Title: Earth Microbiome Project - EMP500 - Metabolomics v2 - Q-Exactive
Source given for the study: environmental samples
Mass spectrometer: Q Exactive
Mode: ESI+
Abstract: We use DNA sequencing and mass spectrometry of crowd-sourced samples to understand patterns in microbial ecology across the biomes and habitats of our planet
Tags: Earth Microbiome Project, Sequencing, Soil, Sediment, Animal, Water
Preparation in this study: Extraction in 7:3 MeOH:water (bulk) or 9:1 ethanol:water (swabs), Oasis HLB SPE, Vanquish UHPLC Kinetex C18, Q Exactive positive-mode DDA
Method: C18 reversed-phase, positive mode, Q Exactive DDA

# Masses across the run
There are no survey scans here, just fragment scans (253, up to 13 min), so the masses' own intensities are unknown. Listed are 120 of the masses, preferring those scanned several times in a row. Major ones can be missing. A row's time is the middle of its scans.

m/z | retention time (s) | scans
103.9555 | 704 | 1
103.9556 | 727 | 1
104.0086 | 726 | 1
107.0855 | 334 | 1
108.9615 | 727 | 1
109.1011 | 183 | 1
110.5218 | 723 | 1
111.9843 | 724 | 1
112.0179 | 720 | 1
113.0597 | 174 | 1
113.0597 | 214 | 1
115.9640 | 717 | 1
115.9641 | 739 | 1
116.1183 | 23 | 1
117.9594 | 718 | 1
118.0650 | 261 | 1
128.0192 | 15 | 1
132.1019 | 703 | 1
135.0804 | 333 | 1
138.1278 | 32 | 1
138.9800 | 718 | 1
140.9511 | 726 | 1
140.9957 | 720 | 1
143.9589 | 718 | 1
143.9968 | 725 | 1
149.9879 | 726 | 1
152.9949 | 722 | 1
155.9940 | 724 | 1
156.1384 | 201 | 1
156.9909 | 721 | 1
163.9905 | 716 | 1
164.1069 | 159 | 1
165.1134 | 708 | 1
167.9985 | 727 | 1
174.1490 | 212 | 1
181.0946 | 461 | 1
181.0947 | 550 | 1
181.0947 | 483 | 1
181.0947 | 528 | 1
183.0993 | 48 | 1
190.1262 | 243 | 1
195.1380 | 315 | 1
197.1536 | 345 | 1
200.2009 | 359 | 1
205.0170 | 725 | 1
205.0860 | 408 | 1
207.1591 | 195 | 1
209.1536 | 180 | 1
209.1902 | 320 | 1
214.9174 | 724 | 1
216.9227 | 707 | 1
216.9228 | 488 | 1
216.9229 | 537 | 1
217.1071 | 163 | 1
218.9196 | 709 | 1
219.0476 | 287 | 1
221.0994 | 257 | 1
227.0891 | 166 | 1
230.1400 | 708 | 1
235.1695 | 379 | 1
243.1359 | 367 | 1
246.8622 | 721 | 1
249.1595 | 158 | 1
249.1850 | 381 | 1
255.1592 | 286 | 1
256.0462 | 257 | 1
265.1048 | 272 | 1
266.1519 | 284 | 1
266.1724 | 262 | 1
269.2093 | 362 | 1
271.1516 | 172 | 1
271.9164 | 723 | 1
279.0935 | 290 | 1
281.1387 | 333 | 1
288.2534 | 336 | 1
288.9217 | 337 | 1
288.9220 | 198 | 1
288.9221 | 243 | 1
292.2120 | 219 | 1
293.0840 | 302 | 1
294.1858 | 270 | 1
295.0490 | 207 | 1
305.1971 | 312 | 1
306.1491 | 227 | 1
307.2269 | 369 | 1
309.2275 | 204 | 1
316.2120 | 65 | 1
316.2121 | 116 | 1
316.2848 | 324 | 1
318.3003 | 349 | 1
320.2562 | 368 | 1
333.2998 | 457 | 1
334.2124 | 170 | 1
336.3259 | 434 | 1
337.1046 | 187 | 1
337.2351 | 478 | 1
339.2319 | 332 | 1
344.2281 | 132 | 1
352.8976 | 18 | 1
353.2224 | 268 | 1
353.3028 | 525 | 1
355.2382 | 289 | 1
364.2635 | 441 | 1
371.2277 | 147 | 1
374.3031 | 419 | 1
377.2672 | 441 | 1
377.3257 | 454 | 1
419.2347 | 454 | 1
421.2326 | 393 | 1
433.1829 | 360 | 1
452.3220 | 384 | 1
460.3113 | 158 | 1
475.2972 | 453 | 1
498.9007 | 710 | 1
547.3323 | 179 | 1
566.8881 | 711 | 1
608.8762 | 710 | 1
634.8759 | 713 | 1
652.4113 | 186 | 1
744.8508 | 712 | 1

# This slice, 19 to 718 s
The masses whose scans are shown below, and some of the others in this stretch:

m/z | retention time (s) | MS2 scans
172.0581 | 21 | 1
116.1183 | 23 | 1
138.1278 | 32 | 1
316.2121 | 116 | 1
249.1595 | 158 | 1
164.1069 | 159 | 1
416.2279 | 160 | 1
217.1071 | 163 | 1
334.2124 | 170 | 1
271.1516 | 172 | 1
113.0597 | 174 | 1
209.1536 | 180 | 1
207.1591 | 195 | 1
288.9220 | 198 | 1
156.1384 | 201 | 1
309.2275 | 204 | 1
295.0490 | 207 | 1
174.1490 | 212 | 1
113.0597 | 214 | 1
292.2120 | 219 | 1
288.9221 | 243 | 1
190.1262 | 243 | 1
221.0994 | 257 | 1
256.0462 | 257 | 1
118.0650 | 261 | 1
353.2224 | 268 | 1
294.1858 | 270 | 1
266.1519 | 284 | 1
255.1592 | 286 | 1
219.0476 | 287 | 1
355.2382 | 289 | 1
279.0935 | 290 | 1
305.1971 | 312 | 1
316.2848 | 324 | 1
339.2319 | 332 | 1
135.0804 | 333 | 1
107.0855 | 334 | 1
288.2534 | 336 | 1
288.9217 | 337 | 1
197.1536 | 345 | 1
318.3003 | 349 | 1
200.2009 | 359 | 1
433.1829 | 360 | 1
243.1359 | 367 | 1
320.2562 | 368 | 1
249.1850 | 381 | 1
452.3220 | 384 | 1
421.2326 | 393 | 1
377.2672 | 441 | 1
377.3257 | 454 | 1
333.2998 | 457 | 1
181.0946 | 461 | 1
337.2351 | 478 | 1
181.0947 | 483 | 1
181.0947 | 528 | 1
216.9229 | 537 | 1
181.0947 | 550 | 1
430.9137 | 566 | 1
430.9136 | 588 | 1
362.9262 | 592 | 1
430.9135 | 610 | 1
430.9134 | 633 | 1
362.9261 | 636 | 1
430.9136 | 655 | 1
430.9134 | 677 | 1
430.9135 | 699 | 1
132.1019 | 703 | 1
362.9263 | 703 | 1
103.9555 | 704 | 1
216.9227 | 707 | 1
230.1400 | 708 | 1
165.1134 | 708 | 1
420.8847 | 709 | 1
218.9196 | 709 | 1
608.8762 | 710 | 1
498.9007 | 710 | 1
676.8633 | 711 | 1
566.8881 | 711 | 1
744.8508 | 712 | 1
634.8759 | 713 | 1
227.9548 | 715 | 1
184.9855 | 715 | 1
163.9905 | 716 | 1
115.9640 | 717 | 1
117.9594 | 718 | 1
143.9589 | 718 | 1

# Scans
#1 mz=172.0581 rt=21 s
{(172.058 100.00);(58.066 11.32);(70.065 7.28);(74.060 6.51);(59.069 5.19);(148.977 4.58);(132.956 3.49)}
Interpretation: The ion is C5H11NNaO4+. Another ion of the same compound would help confirm this.

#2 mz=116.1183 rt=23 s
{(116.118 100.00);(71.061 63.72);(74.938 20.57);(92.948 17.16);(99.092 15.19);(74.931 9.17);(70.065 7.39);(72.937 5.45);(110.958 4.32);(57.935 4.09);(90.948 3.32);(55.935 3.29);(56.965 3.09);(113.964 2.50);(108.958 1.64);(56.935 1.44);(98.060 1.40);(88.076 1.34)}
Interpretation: Fragments: 99.092 C5H11N2+, 71.061 C3H7N2+, 70.065 C4H8N+. Likely formula C5H13N3 ([M+H]+, ion C5H14N3+).
Structure candidates for C5H13N3 [M+H]+, most likely first:
- 1-Amino-4-methylpiperazine, CN1CCN(N)CC1 (0.13)
- not listed (0.87)

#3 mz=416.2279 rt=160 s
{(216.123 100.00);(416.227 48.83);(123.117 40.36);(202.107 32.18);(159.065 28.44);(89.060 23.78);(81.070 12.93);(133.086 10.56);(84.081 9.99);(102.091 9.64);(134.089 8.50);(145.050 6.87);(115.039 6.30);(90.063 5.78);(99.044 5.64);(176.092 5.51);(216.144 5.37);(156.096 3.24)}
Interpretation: Assigned ions: 216.123 C10H18NO4+, 202.107 C9H16NO4+, 159.065 C7H11O4+, 123.117 C9H15+. Likely formula C20H33NO8 ([M+H]+, ion C20H34NO8+).

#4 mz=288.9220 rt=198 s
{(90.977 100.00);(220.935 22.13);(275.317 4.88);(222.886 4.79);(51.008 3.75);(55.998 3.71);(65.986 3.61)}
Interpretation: Likely inorganic or metal-containing ion. This scan alone may not settle the call.

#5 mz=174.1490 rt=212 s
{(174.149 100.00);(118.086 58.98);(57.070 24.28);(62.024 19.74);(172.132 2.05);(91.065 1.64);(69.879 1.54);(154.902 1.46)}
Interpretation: Assigned ions: 118.086 C5H12NO2+, 62.024 CH4NO2+, 57.070 C4H9+. Likely formula C9H19NO2 ([M+H]+, ion C9H20NO2+).

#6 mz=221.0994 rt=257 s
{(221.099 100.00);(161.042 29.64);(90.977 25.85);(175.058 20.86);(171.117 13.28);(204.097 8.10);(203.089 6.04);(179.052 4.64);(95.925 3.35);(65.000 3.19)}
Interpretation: Peaks explained: 203.089 C13H15S+, 179.052 C10H11OS+, 175.058 C11H11S+, 171.117 C13H15+, 161.042 C10H9S+. Likely formula C13H16OS ([M+H]+, ion C13H17OS+).

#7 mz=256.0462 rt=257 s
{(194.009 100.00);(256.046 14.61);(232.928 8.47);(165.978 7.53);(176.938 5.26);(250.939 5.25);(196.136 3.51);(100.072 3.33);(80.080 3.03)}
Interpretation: Formula candidates: C11H14NO2S2+ 0.18.

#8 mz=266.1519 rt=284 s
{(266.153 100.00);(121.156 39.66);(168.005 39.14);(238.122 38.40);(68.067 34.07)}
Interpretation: Ion formula probably C13H25KNO2+. Another ion of the same compound would help confirm this.

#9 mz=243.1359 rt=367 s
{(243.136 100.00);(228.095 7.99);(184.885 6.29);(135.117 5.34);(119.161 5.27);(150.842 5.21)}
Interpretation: The ion is C14H20NaO2+. Another ion of the same compound would help confirm this.

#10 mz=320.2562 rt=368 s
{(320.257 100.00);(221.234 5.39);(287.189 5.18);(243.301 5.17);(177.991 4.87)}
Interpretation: Ion formula probably C18H35NNaO2+. Another ion of the same compound would help confirm this.

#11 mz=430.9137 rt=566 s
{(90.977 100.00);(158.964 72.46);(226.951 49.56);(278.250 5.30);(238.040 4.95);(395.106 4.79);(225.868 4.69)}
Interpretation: Likely salt cluster ion.

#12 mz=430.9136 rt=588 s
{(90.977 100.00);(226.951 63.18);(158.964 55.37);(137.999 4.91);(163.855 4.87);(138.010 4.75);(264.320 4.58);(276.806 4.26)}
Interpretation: Likely salt cluster ion.

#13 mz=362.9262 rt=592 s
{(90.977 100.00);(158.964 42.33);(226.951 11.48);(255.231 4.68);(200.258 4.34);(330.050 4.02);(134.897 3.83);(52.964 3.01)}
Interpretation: Likely salt cluster ion.

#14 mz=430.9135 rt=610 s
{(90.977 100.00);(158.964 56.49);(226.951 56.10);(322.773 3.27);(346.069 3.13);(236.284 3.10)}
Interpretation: Likely salt cluster ion.

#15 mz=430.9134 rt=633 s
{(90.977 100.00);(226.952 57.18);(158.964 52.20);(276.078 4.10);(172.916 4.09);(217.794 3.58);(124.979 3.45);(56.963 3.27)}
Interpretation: Likely salt cluster ion.

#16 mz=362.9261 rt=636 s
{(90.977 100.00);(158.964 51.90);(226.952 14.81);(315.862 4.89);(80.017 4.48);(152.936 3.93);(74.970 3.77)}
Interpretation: Likely salt cluster ion.

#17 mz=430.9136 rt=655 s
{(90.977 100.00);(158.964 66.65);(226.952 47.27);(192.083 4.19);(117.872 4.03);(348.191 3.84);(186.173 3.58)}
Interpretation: Likely salt cluster ion.

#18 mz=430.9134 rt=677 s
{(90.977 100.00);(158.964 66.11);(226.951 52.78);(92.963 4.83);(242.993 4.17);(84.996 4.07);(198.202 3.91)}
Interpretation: Likely salt cluster ion.

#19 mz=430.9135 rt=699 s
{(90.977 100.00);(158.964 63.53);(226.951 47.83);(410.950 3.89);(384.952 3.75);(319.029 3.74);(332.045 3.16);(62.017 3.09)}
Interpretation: Likely salt cluster ion.

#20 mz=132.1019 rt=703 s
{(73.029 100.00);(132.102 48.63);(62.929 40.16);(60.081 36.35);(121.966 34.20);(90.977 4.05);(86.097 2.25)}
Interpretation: Assigned ions: 73.029 C3H5O2+, 60.081 C3H10N+. Likely formula C6H14NO2 ([M]+, ion C6H14NO2+). Class: Organonitrogen compounds.
Structure candidates, most likely first:
- 2-formyloxyethyl(trimethyl)azanium, C[N+](C)(C)CCOC=O as [M]+ (0.44)
- Beta-alanine betaine, C[N+](C)(C)CCC(=O)[O-] as [M+H]+ (0.11)
- not listed (0.45)

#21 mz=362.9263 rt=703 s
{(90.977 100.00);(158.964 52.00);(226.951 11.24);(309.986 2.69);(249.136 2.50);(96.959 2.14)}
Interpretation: Likely salt cluster ion.

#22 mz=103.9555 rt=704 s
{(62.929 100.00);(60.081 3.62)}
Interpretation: Likely inorganic or metal-containing ion. This scan alone may not settle the call.

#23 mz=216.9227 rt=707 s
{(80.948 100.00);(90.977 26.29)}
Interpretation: Reads as salt cluster ion (C2H2O4ClNa4+).

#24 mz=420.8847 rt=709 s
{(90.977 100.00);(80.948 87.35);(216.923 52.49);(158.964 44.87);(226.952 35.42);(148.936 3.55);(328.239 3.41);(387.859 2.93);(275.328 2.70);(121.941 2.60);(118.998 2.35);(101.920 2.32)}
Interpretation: Likely inorganic or metal-containing ion.

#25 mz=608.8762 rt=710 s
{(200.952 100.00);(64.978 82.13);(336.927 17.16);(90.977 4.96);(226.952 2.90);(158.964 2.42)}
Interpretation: Likely inorganic or metal-containing ion.

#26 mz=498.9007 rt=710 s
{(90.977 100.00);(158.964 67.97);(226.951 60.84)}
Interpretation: Likely salt cluster ion.

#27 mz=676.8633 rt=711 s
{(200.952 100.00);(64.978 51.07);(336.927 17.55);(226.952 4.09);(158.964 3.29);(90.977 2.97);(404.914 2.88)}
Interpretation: Likely inorganic or metal-containing ion.

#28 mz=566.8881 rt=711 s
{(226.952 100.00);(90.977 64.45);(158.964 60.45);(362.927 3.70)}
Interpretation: Likely salt cluster ion.

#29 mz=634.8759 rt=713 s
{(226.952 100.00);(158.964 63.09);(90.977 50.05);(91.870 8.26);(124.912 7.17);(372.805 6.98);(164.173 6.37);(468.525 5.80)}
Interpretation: Likely salt cluster ion.

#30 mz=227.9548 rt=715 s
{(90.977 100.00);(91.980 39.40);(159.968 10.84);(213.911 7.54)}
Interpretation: Likely inorganic or metal-containing ion.

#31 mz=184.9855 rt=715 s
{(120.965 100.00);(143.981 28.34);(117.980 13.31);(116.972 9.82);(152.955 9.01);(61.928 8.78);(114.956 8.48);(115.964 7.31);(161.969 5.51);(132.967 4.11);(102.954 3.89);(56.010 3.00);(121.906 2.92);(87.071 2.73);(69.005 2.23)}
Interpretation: Likely inorganic or metal-containing ion.

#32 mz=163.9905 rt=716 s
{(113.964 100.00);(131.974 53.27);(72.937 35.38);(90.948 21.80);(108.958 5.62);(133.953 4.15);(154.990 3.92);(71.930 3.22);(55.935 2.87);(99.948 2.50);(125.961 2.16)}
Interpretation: Likely inorganic or metal-containing ion.

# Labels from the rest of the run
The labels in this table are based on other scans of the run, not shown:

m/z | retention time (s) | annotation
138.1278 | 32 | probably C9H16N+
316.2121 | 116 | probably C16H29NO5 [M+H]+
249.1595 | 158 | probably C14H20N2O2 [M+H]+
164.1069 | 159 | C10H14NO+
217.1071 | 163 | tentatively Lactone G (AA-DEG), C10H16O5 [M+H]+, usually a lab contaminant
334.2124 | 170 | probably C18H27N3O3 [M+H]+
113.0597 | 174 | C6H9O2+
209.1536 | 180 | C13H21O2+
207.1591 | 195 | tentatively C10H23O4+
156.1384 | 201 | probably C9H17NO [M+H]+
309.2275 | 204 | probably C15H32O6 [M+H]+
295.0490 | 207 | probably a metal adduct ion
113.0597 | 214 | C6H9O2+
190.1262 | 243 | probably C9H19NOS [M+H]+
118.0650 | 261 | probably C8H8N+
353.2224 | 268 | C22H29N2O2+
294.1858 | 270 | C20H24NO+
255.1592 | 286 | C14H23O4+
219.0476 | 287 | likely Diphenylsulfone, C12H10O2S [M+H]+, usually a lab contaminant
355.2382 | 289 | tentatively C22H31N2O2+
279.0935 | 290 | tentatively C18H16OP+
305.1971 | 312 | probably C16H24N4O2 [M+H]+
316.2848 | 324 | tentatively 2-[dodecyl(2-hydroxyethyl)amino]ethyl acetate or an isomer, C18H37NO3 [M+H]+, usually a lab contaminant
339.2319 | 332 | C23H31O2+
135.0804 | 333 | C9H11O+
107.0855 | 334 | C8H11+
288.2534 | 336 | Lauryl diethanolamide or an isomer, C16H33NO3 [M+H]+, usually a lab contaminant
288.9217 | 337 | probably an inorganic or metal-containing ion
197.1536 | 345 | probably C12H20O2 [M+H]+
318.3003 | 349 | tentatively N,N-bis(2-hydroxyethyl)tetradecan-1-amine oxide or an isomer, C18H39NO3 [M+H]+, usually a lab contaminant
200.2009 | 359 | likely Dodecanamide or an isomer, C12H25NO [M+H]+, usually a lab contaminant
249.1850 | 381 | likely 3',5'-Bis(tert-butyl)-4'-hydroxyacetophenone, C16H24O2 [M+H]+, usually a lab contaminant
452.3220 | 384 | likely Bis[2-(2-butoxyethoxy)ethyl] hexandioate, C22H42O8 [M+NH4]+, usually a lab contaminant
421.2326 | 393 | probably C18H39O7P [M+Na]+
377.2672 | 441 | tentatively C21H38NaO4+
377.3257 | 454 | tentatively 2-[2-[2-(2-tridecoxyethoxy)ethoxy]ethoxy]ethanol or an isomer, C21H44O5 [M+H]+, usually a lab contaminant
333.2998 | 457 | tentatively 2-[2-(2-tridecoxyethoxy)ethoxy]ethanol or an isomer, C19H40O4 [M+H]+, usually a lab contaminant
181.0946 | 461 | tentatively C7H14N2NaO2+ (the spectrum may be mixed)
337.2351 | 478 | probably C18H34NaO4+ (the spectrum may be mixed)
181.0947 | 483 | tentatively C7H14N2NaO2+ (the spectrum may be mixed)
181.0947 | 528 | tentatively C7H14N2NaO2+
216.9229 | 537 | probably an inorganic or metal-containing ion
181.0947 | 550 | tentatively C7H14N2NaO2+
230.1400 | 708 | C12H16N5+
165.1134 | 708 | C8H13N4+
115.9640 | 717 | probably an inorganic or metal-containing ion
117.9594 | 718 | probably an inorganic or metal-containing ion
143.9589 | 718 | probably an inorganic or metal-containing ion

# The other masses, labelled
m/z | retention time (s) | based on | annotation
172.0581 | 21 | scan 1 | probably C5H11NNaO4+
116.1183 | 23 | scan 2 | probably C5H13N3 [M+H]+
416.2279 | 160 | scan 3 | probably C20H33NO8 [M+H]+
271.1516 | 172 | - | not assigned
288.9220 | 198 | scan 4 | probably an inorganic or metal-containing ion
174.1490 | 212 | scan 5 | probably C9H19NO2 [M+H]+
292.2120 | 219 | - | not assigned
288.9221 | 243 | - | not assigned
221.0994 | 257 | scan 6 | probably C13H16OS [M+H]+
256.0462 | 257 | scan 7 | not assigned
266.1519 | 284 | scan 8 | tentatively C13H25KNO2+
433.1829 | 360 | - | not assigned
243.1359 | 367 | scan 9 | probably C14H20NaO2+
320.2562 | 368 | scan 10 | tentatively C18H35NNaO2+
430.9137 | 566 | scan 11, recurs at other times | probably a salt cluster ion (perhaps background, or a peak's tail)
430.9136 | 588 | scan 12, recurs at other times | probably a salt cluster ion (perhaps background, or a peak's tail)
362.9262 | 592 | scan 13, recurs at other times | probably a salt cluster ion (perhaps background, or a peak's tail)
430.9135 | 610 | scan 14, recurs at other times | probably a salt cluster ion (perhaps background, or a peak's tail)
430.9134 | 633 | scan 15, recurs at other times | probably a salt cluster ion (perhaps background, or a peak's tail)
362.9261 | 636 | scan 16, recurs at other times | probably a salt cluster ion (perhaps background, or a peak's tail)
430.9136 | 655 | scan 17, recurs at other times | probably a salt cluster ion (perhaps background, or a peak's tail)
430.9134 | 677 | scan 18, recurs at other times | probably a salt cluster ion (perhaps background, or a peak's tail)
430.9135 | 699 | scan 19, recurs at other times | probably a salt cluster ion (perhaps background, or a peak's tail)
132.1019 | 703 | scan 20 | probably C6H14NO2 [M]+
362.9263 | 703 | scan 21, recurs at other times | probably a salt cluster ion (perhaps background, or a peak's tail)
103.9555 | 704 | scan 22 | probably an inorganic or metal-containing ion
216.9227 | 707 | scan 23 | probably a salt cluster ion
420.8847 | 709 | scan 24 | probably an inorganic or metal-containing ion
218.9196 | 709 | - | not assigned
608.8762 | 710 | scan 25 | probably an inorganic or metal-containing ion
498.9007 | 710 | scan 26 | probably a salt cluster ion
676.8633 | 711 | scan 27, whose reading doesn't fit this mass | not assigned
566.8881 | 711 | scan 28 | probably a salt cluster ion
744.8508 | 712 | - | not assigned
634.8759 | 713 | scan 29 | probably a salt cluster ion
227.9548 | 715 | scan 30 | probably an inorganic or metal-containing ion
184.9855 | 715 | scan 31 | probably an inorganic or metal-containing ion
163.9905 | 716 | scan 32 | probably an inorganic or metal-containing ion